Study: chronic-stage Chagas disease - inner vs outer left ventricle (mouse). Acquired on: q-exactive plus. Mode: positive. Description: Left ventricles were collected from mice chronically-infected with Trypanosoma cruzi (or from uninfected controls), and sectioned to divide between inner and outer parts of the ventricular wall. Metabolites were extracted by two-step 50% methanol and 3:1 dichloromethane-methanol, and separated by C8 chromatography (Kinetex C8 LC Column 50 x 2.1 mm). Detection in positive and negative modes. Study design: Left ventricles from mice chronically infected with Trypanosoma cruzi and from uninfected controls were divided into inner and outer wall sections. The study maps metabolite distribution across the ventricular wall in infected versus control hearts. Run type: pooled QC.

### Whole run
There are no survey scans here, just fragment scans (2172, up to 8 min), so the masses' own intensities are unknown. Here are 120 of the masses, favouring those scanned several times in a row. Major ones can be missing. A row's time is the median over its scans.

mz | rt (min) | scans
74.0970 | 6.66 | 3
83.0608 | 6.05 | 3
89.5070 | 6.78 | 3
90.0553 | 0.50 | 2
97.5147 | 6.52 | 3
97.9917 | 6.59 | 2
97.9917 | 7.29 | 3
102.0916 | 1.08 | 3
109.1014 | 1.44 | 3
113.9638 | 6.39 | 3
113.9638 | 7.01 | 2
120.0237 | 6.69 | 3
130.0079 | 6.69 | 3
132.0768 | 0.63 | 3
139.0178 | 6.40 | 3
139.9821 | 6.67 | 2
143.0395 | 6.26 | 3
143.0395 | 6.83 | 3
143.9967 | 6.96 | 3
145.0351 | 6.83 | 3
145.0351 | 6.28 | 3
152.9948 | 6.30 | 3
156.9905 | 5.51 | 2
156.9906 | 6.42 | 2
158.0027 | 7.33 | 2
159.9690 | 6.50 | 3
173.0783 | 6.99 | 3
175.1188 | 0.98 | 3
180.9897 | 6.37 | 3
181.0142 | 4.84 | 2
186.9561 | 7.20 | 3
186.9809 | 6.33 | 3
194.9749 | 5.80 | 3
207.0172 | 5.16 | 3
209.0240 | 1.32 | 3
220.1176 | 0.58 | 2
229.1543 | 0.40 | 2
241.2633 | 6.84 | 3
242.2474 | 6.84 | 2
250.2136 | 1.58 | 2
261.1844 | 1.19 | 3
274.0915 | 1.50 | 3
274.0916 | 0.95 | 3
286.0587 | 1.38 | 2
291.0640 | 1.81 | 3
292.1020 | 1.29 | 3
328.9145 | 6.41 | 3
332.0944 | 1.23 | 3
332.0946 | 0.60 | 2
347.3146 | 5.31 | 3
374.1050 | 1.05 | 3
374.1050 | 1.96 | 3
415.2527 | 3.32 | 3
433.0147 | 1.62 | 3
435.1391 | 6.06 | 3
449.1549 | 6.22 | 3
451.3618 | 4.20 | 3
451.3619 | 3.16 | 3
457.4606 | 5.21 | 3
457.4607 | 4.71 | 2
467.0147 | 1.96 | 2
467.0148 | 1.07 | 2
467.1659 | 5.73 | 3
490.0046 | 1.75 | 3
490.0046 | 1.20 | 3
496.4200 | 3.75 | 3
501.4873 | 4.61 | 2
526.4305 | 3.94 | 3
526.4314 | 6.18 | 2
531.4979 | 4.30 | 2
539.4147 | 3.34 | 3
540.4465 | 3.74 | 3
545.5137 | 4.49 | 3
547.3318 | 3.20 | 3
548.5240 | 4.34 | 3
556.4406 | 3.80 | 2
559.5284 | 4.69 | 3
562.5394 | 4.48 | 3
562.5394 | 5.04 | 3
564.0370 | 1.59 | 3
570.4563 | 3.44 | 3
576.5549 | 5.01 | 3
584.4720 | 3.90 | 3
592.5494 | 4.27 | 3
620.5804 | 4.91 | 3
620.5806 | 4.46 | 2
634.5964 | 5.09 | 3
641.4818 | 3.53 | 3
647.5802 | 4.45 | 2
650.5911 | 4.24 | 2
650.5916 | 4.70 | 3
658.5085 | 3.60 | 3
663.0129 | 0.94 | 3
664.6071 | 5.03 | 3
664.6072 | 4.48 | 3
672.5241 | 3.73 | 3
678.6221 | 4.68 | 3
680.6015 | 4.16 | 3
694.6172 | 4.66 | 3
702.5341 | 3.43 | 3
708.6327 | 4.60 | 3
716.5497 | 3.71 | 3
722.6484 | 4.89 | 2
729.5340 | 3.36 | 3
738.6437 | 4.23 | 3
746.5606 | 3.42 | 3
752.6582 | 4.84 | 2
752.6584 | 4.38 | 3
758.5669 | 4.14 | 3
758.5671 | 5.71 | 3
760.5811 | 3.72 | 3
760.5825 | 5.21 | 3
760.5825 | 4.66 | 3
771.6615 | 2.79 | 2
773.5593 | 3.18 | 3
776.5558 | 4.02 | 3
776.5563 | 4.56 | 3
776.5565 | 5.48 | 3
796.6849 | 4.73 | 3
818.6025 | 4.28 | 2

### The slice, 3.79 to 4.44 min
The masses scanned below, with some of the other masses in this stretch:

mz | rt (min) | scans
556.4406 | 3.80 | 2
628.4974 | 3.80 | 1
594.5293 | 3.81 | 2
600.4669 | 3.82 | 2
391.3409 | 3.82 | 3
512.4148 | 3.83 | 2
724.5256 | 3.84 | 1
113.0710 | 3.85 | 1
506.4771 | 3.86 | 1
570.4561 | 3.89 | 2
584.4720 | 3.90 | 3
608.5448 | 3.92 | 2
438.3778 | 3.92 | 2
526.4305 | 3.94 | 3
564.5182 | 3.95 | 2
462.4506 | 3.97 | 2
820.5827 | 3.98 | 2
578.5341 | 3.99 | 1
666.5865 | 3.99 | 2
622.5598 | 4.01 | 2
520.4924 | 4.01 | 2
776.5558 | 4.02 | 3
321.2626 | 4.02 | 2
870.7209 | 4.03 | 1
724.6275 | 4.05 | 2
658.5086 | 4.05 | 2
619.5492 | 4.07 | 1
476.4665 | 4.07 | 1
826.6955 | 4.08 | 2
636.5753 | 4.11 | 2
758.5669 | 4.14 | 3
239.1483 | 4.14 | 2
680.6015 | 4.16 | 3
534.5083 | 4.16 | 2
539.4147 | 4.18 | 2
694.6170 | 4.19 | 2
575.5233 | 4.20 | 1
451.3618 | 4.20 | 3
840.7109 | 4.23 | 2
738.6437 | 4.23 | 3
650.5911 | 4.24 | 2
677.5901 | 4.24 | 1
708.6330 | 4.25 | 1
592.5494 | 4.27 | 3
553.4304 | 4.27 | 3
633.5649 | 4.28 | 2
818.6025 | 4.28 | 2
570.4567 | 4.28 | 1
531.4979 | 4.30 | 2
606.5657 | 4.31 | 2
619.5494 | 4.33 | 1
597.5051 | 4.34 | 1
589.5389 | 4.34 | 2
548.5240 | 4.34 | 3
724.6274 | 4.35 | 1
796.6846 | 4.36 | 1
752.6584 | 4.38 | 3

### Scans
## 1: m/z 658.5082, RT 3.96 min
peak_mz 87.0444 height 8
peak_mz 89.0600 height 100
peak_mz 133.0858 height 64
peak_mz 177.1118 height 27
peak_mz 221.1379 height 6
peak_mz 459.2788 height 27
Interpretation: C33H72NO11+; most likely C33H68O11 as [M+NH4]+. No structure assigned.
Candidates for C33H68O11 [M+NH4]+, with the chance of each:
  C13-Alcohol-10-ethoxylate, CCCCCCCCCCCCCOCCOCCOCCOCCOCCOCCOCCOCCOCCOCCO 0.23
  CCCCCCCCCCCC(C)OCCOCCOCCOCCOCCOCCOCCOCCOCCOCCO 0.20
  CC(C)CCCCCCCCCCOCCOCCOCCOCCOCCOCCOCCOCCOCCOCCO 0.05
  none of these 0.52
Annotated peaks:
  87.0444 C4H7O2+
  89.0600 C4H9O2+
  177.1118 C8H17O4+
  221.1379 C10H21O5+
  459.2788 C20H43O11+

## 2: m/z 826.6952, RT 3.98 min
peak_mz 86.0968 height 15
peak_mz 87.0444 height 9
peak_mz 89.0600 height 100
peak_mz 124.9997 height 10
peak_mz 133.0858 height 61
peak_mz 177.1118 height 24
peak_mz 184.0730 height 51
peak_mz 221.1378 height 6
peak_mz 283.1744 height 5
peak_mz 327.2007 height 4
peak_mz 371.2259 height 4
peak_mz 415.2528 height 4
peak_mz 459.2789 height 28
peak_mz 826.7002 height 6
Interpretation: Fragments with one fitting formula: 89.0600 C4H9O2+, 87.0444 C4H7O2+, 86.0968 C5H12N+.

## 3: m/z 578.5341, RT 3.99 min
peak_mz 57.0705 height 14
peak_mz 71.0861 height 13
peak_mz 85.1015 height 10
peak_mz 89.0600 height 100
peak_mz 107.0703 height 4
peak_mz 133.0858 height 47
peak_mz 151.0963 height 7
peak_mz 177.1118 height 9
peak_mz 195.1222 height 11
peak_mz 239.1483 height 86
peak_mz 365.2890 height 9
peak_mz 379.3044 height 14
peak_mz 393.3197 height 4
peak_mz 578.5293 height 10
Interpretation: C33H72NO6+; most likely C33H68O6 as [M+NH4]+. No structure assigned.
Candidates for C33H68O6 [M+NH4]+, with the chance of each:
  CCCCCCCCCCCCCOCCOCCOCCOCCOCCOCCCCCCCCCC 0.13
  CCCCCCCCCCCCCCCCCCCCCCCOCCOCCOCCOCCOCCO (in silico) 0.06
  none of these 0.81
Annotated peaks:
  57.0705 C4H9+
  71.0861 C5H11+
  85.1015 C6H13+
  107.0703 C4H11O3+
  151.0963 C6H15O4+
  195.1222 C8H19O5+
  239.1483 C10H23O6+
  365.2890 C19H41O6+
  379.3044 C20H43O6+
  578.5293 precursor

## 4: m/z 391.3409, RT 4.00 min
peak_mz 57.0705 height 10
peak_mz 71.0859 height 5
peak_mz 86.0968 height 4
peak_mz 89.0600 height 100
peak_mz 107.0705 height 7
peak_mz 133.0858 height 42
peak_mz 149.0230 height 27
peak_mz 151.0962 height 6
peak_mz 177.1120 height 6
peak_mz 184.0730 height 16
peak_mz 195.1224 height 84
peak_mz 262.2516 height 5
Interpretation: Likely 2-[2-[2-(2-tetradecoxyethoxy)ethoxy]ethoxy]ethanol, CCCCCCCCCCCCCCOCCOCCOCCOCCO or a close isomer (C22H46O5, [M+H]+). Likely class: Organooxygen compounds.
Annotated peaks:
  57.0705 C4H9+
  71.0859 C5H11+
  107.0705 C4H11O3+
  151.0962 C6H15O4+
  195.1224 C8H19O5+

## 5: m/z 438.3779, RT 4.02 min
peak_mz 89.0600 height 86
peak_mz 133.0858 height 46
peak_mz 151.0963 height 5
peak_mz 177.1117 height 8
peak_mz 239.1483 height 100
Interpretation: C23H52NO6+; most likely C23H48O6 as [M+NH4]+. No structure assigned. Likely class: Organooxygen compounds.
Candidates for C23H48O6 [M+NH4]+, with the chance of each:
  2-[2-[2-[2-(2-tridecoxyethoxy)ethoxy]ethoxy]ethoxy]ethanol, CCCCCCCCCCCCCOCCOCCOCCOCCOCCO 0.20
  CCCCCCCCCCCC(C)OCCOCCOCCOCCOCCO (in silico) 0.11
  none of these 0.69
Annotated peaks:
  151.0963 C6H15O4+
  239.1483 C10H23O6+

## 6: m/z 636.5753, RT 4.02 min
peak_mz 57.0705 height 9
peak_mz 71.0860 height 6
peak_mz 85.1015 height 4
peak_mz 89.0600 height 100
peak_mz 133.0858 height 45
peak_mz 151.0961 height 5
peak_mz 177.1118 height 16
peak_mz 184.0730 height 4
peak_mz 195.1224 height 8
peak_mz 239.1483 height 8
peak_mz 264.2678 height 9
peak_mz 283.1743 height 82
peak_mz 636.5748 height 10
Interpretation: Best ion formula, uncertain: C36H78NO7+.
Candidates for C36H74O7 [M+NH4]+, with the chance of each:
  CCCCCCCCCCCCOCCOCCOCCOCCOCCOCCOCCCCCCCCCCCC 0.09
  CCCCCCCCCCCCCCCCCCCCCCCCOCCOCCOCCOCCOCCOCCO (in silico) 0.08
  none of these 0.83
Annotated peaks:
  57.0705 C4H9+
  71.0860 C5H11+
  85.1015 C6H13+
  151.0961 C6H15O4+
  195.1224 C8H19O5+
  239.1483 C10H23O6+
  264.2678 C18H34N+
  283.1743 C12H27O7+
  636.5748 precursor

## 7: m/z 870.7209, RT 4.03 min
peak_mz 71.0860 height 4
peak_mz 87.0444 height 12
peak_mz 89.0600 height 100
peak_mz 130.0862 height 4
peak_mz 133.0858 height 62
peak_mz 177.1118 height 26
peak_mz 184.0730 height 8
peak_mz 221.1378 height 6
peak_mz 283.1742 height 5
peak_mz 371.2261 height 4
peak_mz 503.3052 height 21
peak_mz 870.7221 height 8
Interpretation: Fragments with one fitting formula: 89.0600 C4H9O2+, 87.0444 C4H7O2+.

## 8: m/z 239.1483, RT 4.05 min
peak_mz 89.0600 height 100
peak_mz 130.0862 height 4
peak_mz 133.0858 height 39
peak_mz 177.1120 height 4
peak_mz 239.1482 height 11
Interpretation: Likely pentaethylene glycol, OCCOCCOCCOCCOCCO (C10H22O6, [M+H]+). Likely class: Organooxygen compounds.
Candidates for C10H22O6 [M+H]+, with the chance of each:
  pentaethylene glycol, OCCOCCOCCOCCOCCO 0.90
  none of these 0.10
Annotated peaks:
  89.0600 C4H9O2+ (piece *CCOCCO)
  177.1120 C8H17O4+ (piece *CCOCCOCCOCCO)
  239.1482 precursor

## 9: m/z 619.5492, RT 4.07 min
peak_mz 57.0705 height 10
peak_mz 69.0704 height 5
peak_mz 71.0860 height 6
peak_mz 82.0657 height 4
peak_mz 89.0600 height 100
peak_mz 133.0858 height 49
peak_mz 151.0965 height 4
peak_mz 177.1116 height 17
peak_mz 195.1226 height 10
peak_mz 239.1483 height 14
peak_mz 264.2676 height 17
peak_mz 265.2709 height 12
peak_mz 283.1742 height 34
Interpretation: Best ion formula, uncertain: C36H75O7+.
Candidates for C36H74O7 [M+H]+, with the chance of each:
  CCCCCCCCCCCCCCCCCCCCCCCCOCCOCCOCCOCCOCCOCCO (in silico) 0.17
  none of these 0.83
Annotated peaks:
  57.0705 C4H9+
  69.0704 C5H9+
  71.0860 C5H11+
  151.0965 C6H15O4+
  195.1226 C8H19O5+
  239.1483 C10H23O6+
  283.1742 C12H27O7+

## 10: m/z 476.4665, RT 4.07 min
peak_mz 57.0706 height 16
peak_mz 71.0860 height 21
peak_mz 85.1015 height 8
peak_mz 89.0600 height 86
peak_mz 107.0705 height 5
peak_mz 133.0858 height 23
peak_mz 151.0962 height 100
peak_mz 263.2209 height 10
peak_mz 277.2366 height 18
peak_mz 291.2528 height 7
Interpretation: Tentatively 2-[2-(2-docosoxyethoxy)ethoxy]ethanol, CCCCCCCCCCCCCCCCCCCCCCOCCOCCOCCO or a related isomer (C28H58O4, [M+NH4]+).
Annotated peaks:
  57.0706 C4H9+
  71.0860 C5H11+
  85.1015 C6H13+
  107.0705 C4H11O3+
  151.0962 C6H15O4+
  263.2209 C14H31O4+
  277.2366 C15H33O4+
  291.2528 C16H35O4+

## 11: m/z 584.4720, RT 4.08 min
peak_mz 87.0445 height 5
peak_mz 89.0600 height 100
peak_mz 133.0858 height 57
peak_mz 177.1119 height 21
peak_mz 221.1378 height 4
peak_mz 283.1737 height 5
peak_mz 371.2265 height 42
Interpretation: Tentatively CCCCCCCCCCCCCCOCCOCCOCCOCCOCCOCCOCCOCCO or a related isomer (C30H62O9, [M+NH4]+). Likely class: Organooxygen compounds.
Annotated peaks:
  87.0445 C4H7O2+
  89.0600 C4H9O2+
  177.1119 C8H17O4+
  221.1378 C10H21O5+
  371.2265 C16H35O9+

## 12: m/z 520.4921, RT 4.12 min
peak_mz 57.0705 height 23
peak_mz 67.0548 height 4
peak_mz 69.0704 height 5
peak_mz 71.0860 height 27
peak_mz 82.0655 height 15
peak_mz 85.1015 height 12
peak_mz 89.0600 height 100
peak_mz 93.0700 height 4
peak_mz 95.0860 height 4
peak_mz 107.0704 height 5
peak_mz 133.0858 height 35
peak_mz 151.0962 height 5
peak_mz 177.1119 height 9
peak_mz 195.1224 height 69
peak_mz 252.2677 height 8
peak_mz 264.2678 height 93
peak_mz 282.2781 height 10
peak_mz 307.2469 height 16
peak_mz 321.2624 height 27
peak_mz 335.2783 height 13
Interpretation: Fragments with one fitting formula: 107.0704 C4H11O3+, 89.0600 C4H9O2+, 85.1015 C6H13+, 82.0655 C5H8N+, 71.0860 C5H11+, 69.0704 C5H9+, 57.0705 C4H9+.

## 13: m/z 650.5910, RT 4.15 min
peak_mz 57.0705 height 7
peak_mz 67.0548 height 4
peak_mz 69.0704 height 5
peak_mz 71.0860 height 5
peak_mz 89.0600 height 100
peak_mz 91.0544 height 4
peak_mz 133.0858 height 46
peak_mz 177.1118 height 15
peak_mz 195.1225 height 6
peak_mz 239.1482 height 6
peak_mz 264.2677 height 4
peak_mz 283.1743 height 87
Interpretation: Best ion formula, uncertain: C37H80NO7+.
Candidates for C37H76O7 [M+NH4]+, with the chance of each:
  CCCCCCCCCCCCCCCCCCCCCCCCCOCCOCCOCCOCCOCCOCCO (in silico) 0.21
  none of these 0.79
Annotated peaks:
  57.0705 C4H9+
  67.0548 C5H7+
  69.0704 C5H9+
  71.0860 C5H11+
  91.0544 C7H7+
  195.1225 C8H19O5+
  239.1482 C10H23O6+
  264.2677 C18H34N+
  283.1743 C12H27O7+

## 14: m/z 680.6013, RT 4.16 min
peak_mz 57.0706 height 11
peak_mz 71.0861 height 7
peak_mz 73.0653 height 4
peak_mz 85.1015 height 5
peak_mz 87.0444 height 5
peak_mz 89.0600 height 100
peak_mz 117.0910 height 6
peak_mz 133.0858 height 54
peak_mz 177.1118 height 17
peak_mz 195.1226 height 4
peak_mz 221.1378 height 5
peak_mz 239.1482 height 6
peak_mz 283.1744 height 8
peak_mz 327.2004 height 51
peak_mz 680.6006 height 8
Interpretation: C38H82NO8+; most likely C38H78O8 as [M+NH4]+. No structure assigned.
Candidates for C38H78O8 [M+NH4]+, with the chance of each:
  CCCCCCCCCCCCCCCCCCCCCCCCOCCOCCOCCOCCOCCOCCOCCO (in silico) 0.17
  none of these 0.83
Annotated peaks:
  57.0706 C4H9+
  71.0861 C5H11+
  73.0653 C4H9O+
  85.1015 C6H13+
  87.0444 C4H7O2+
  117.0910 C6H13O2+
  195.1226 C8H19O5+
  239.1482 C10H23O6+
  283.1744 C12H27O7+
  327.2004 C14H31O8+
  680.6006 precursor

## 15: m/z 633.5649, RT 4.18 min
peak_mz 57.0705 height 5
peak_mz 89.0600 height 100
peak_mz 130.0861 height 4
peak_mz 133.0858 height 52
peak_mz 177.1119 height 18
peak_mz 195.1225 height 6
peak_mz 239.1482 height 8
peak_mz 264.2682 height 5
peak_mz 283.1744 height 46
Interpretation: Fragments with one fitting formula: 89.0600 C4H9O2+, 57.0705 C4H9+.

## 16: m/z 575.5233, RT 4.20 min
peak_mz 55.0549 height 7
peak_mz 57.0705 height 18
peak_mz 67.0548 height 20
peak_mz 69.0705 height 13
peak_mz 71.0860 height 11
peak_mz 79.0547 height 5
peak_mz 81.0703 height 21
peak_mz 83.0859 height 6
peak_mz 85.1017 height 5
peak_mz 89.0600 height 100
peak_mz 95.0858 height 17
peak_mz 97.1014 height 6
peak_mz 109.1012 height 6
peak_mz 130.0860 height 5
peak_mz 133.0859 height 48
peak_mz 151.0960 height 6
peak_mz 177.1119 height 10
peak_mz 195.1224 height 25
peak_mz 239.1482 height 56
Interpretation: Best ion formula, uncertain: C34H71O6+. This ion alone may not settle the call.
Annotated peaks:
  55.0549 C4H7+
  57.0705 C4H9+
  67.0548 C5H7+
  69.0705 C5H9+
  71.0860 C5H11+
  79.0547 C6H7+
  81.0703 C6H9+
  83.0859 C6H11+
  85.1017 C6H13+
  95.0858 C7H11+
  97.1014 C7H13+
  109.1012 C8H13+
  151.0960 C6H15O4+
  195.1224 C8H19O5+
  239.1482 C10H23O6+

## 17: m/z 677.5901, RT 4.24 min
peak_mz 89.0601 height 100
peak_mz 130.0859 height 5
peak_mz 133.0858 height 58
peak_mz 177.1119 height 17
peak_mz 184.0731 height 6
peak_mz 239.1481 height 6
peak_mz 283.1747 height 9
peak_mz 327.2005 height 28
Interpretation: Candidate ion formulas, none certain: C39H81O8+, score 0.52. The first would be C39H80O8 as [M+H]+. Under C39H81O8+: fragment formulas: 327.2005 C14H31O8+, 283.1747 C12H27O7+.

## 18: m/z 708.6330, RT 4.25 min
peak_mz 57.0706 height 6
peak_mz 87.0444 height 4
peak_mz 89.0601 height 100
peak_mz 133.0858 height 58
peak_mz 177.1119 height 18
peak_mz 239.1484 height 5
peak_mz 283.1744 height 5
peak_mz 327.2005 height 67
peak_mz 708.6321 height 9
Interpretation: Best ion formula, uncertain: C40H86NO8+.
Candidates for C40H82O8 [M+NH4]+, with the chance of each:
  CCCCCCCCCCCCCCCCCCCCCCCCCCOCCOCCOCCOCCOCCOCCOCCO (in silico) 0.18
  none of these 0.82
Annotated peaks:
  57.0706 C4H9+
  87.0444 C4H7O2+
  239.1484 C10H23O6+
  283.1744 C12H27O7+
  327.2005 C14H31O8+
  708.6321 precursor

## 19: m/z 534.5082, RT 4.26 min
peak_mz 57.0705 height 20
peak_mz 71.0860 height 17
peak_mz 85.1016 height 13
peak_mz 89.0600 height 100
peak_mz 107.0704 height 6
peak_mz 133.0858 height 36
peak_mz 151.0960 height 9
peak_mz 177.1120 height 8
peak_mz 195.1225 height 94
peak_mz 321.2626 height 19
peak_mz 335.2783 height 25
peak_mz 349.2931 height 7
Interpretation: C31H68NO5+; most likely C31H64O5 as [M+NH4]+. No structure assigned. Likely class: Organooxygen compounds.
Candidates for C31H64O5 [M+NH4]+, with the chance of each:
  CCCCCCCCCCCCCCCCCCCCCCCOCCOCCOCCOCCO (in silico) 0.15
  1-[2-[2-[2-(2-decoxyethoxy)ethoxy]ethoxy]ethoxy]tridecane, CCCCCCCCCCCCCOCCOCCOCCOCCOCCCCCCCCCC 0.06
  CCCCCCCCCCCCOCCOCCOCCOCCOCCCCCCCCCCC (in silico) 0.03
  none of these 0.76
Annotated peaks:
  57.0705 C4H9+
  71.0860 C5H11+
  85.1016 C6H13+
  107.0704 C4H11O3+
  151.0960 C6H15O4+
  195.1225 C8H19O5+
  321.2626 C17H37O5+
  335.2783 C18H39O5+

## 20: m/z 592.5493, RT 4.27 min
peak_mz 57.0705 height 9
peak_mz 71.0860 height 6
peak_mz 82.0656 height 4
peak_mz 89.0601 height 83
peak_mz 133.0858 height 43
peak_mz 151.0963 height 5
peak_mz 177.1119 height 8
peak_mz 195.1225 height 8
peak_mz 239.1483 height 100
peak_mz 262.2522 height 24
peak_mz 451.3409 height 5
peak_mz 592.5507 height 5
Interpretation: Best ion formula, uncertain: C34H74NO6+.
Annotated peaks:
  57.0705 C4H9+
  71.0860 C5H11+
  151.0963 C6H15O4+
  195.1225 C8H19O5+
  239.1483 C10H23O6+
  262.2522 C18H32N+
  592.5507 precursor

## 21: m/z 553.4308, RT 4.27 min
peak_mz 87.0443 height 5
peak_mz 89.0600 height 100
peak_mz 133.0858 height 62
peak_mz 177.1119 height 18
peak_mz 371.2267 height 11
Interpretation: C29H61O9+; most likely C29H60O9 as [M+H]+. No structure assigned.
Candidates for C29H60O9 [M+H]+, with the chance of each:
  CCCCCCCCCCCC(C)OCCOCCOCCOCCOCCOCCOCCOCCO 0.14
  CCCCCCCCCCCCCOCCOCCOCCOCCOCCOCCOCCOCCO 0.11
  none of these 0.75
Annotated peaks:
  87.0443 C4H7O2+
  89.0600 C4H9O2+
  177.1119 C8H17O4+
  371.2267 C16H35O9+

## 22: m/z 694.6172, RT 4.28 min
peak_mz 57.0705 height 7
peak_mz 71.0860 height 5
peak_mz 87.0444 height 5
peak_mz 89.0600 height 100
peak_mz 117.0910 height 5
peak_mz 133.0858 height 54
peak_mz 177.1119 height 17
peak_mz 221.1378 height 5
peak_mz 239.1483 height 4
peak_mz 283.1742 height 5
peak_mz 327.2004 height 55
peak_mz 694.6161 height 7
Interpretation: Fragments with one fitting formula: 89.0600 C4H9O2+, 71.0860 C5H11+, 57.0705 C4H9+.

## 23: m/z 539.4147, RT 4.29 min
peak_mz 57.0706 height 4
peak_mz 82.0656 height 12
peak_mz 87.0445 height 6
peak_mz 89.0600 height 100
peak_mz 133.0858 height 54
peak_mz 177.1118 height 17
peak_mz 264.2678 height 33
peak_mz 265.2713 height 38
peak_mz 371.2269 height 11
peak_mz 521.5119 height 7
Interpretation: Tentatively Octaethylene glycol monododecyl ether, CCCCCCCCCCCCOCCOCCOCCOCCOCCOCCOCCOCCO or a related isomer (C28H58O9, [M+H]+).
Annotated peaks:
  57.0706 C4H9+
  87.0445 C4H7O2+
  89.0600 C4H9O2+
  177.1118 C8H17O4+
  371.2269 C16H35O9+

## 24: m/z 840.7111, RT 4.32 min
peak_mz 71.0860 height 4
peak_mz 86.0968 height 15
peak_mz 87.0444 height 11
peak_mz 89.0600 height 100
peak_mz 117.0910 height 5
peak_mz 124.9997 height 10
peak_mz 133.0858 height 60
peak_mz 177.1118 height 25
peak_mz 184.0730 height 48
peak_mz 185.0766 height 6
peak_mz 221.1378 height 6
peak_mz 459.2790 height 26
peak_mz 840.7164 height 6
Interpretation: Fragments with one fitting formula: 89.0600 C4H9O2+, 87.0444 C4H7O2+, 86.0968 C5H12N+.

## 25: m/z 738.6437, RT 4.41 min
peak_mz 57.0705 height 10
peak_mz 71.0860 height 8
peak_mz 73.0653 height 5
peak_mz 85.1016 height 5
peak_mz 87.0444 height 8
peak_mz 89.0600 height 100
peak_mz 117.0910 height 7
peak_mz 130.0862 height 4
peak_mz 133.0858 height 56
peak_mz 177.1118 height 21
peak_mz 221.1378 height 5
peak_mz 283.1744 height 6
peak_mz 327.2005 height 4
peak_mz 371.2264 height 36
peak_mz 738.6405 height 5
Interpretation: Best ion formula, uncertain: C41H88NO9+.
Candidates for C41H84O9 [M+NH4]+, with the chance of each:
  CCCCCCCCCCCCCCCCCCCCCCCCCOCCOCCOCCOCCOCCOCCOCCOCCO (in silico) 0.16
  none of these 0.84
Annotated peaks:
  57.0705 C4H9+
  71.0860 C5H11+
  73.0653 C4H9O+
  85.1016 C6H13+
  87.0444 C4H7O2+
  117.0910 C6H13O2+
  283.1744 C12H27O7+
  327.2005 C14H31O8+
  371.2264 C16H35O9+
  738.6405 precursor

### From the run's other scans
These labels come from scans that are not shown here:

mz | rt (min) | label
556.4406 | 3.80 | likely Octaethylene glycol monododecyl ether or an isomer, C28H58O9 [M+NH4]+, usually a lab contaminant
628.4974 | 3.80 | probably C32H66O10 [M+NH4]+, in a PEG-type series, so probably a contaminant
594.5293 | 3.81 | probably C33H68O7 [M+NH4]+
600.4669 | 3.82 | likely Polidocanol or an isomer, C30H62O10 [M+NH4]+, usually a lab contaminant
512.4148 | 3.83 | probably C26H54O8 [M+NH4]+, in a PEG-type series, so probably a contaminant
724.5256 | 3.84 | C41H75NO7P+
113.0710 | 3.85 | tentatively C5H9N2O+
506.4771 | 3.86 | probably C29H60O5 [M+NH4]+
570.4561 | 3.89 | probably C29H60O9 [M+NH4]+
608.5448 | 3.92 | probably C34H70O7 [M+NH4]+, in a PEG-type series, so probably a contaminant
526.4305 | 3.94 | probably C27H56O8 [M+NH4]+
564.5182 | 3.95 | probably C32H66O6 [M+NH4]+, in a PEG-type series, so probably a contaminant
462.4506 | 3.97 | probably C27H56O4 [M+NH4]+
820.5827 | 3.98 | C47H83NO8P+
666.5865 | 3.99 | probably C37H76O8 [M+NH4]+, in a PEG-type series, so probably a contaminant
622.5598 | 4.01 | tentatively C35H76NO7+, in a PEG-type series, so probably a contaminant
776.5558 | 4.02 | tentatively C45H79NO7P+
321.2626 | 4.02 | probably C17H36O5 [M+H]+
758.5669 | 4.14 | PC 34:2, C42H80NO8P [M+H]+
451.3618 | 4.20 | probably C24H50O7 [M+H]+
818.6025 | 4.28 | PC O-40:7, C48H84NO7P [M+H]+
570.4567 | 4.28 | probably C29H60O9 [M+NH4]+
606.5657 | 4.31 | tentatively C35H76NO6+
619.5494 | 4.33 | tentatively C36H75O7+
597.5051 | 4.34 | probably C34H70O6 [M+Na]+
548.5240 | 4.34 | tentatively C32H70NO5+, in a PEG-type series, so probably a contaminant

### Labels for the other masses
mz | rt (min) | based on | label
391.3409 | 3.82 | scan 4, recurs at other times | likely 2-[2-[2-(2-tetradecoxyethoxy)ethoxy]ethoxy]ethanol or an isomer, C22H46O5 [M+H]+, usually a lab contaminant (perhaps background, or a peak's tail)
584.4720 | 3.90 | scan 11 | tentatively CCCCCCCCCCCCCCOCCOCCOCCOCCOCCOCCOCCOCCO or an isomer, C30H62O9 [M+NH4]+, usually a lab contaminant
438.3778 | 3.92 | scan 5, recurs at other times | probably C23H48O6 [M+NH4]+ (perhaps background, or a peak's tail)
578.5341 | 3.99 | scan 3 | probably C33H68O6 [M+NH4]+, in a PEG-type series, so probably a contaminant
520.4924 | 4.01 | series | probably a PEG-type polymer or detergent, in a series 44.026 Da apart in neutral mass
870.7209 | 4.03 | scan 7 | unknown
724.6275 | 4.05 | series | probably a PEG-type polymer or detergent, in a series 44.026 Da apart in neutral mass
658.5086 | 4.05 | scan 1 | probably C33H68O11 [M+NH4]+
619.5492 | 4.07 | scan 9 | tentatively C36H75O7+
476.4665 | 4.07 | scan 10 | tentatively 2-[2-(2-docosoxyethoxy)ethoxy]ethanol or an isomer, C28H58O4 [M+NH4]+, usually a lab contaminant
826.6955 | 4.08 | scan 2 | unknown
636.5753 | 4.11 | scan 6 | tentatively C36H78NO7+, in a PEG-type series, so probably a contaminant
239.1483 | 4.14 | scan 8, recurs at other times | likely pentaethylene glycol, C10H22O6 [M+H]+, usually a lab contaminant (perhaps background, or a peak's tail)
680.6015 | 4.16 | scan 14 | probably C38H78O8 [M+NH4]+, in a PEG-type series, so probably a contaminant
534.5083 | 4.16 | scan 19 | probably C31H64O5 [M+NH4]+, in a PEG-type series, so probably a contaminant
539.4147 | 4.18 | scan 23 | tentatively Octaethylene glycol monododecyl ether or an isomer, C28H58O9 [M+H]+, usually a lab contaminant
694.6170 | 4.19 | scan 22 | unknown
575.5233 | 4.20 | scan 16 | tentatively C34H71O6+
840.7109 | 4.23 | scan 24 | unknown
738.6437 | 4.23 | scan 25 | tentatively C41H88NO9+
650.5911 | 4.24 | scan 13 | tentatively C37H80NO7+
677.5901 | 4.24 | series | probably a PEG-type polymer or detergent, in a series 44.026 Da apart in neutral mass
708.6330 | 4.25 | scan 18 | tentatively C40H86NO8+
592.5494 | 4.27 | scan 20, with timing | probably [M+NH4]+ of the molecule that gives 597.5051 (C34H70O6)
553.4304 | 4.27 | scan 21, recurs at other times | probably C29H60O9 [M+H]+ (perhaps background, or a peak's tail)
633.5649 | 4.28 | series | probably a PEG-type polymer or detergent, in a series 44.026 Da apart in neutral mass
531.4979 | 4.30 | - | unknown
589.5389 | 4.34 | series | probably a PEG-type polymer or detergent, in a series 44.026 Da apart in neutral mass
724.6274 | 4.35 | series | probably a PEG-type polymer or detergent, in a series 44.026 Da apart in neutral mass
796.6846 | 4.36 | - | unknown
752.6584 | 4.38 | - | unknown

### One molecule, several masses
- At 4.34 min, 2 masses probably come from one molecule, C34H70O6: 597.5051 [M+Na]+ and 592.5494 [M+NH4]+.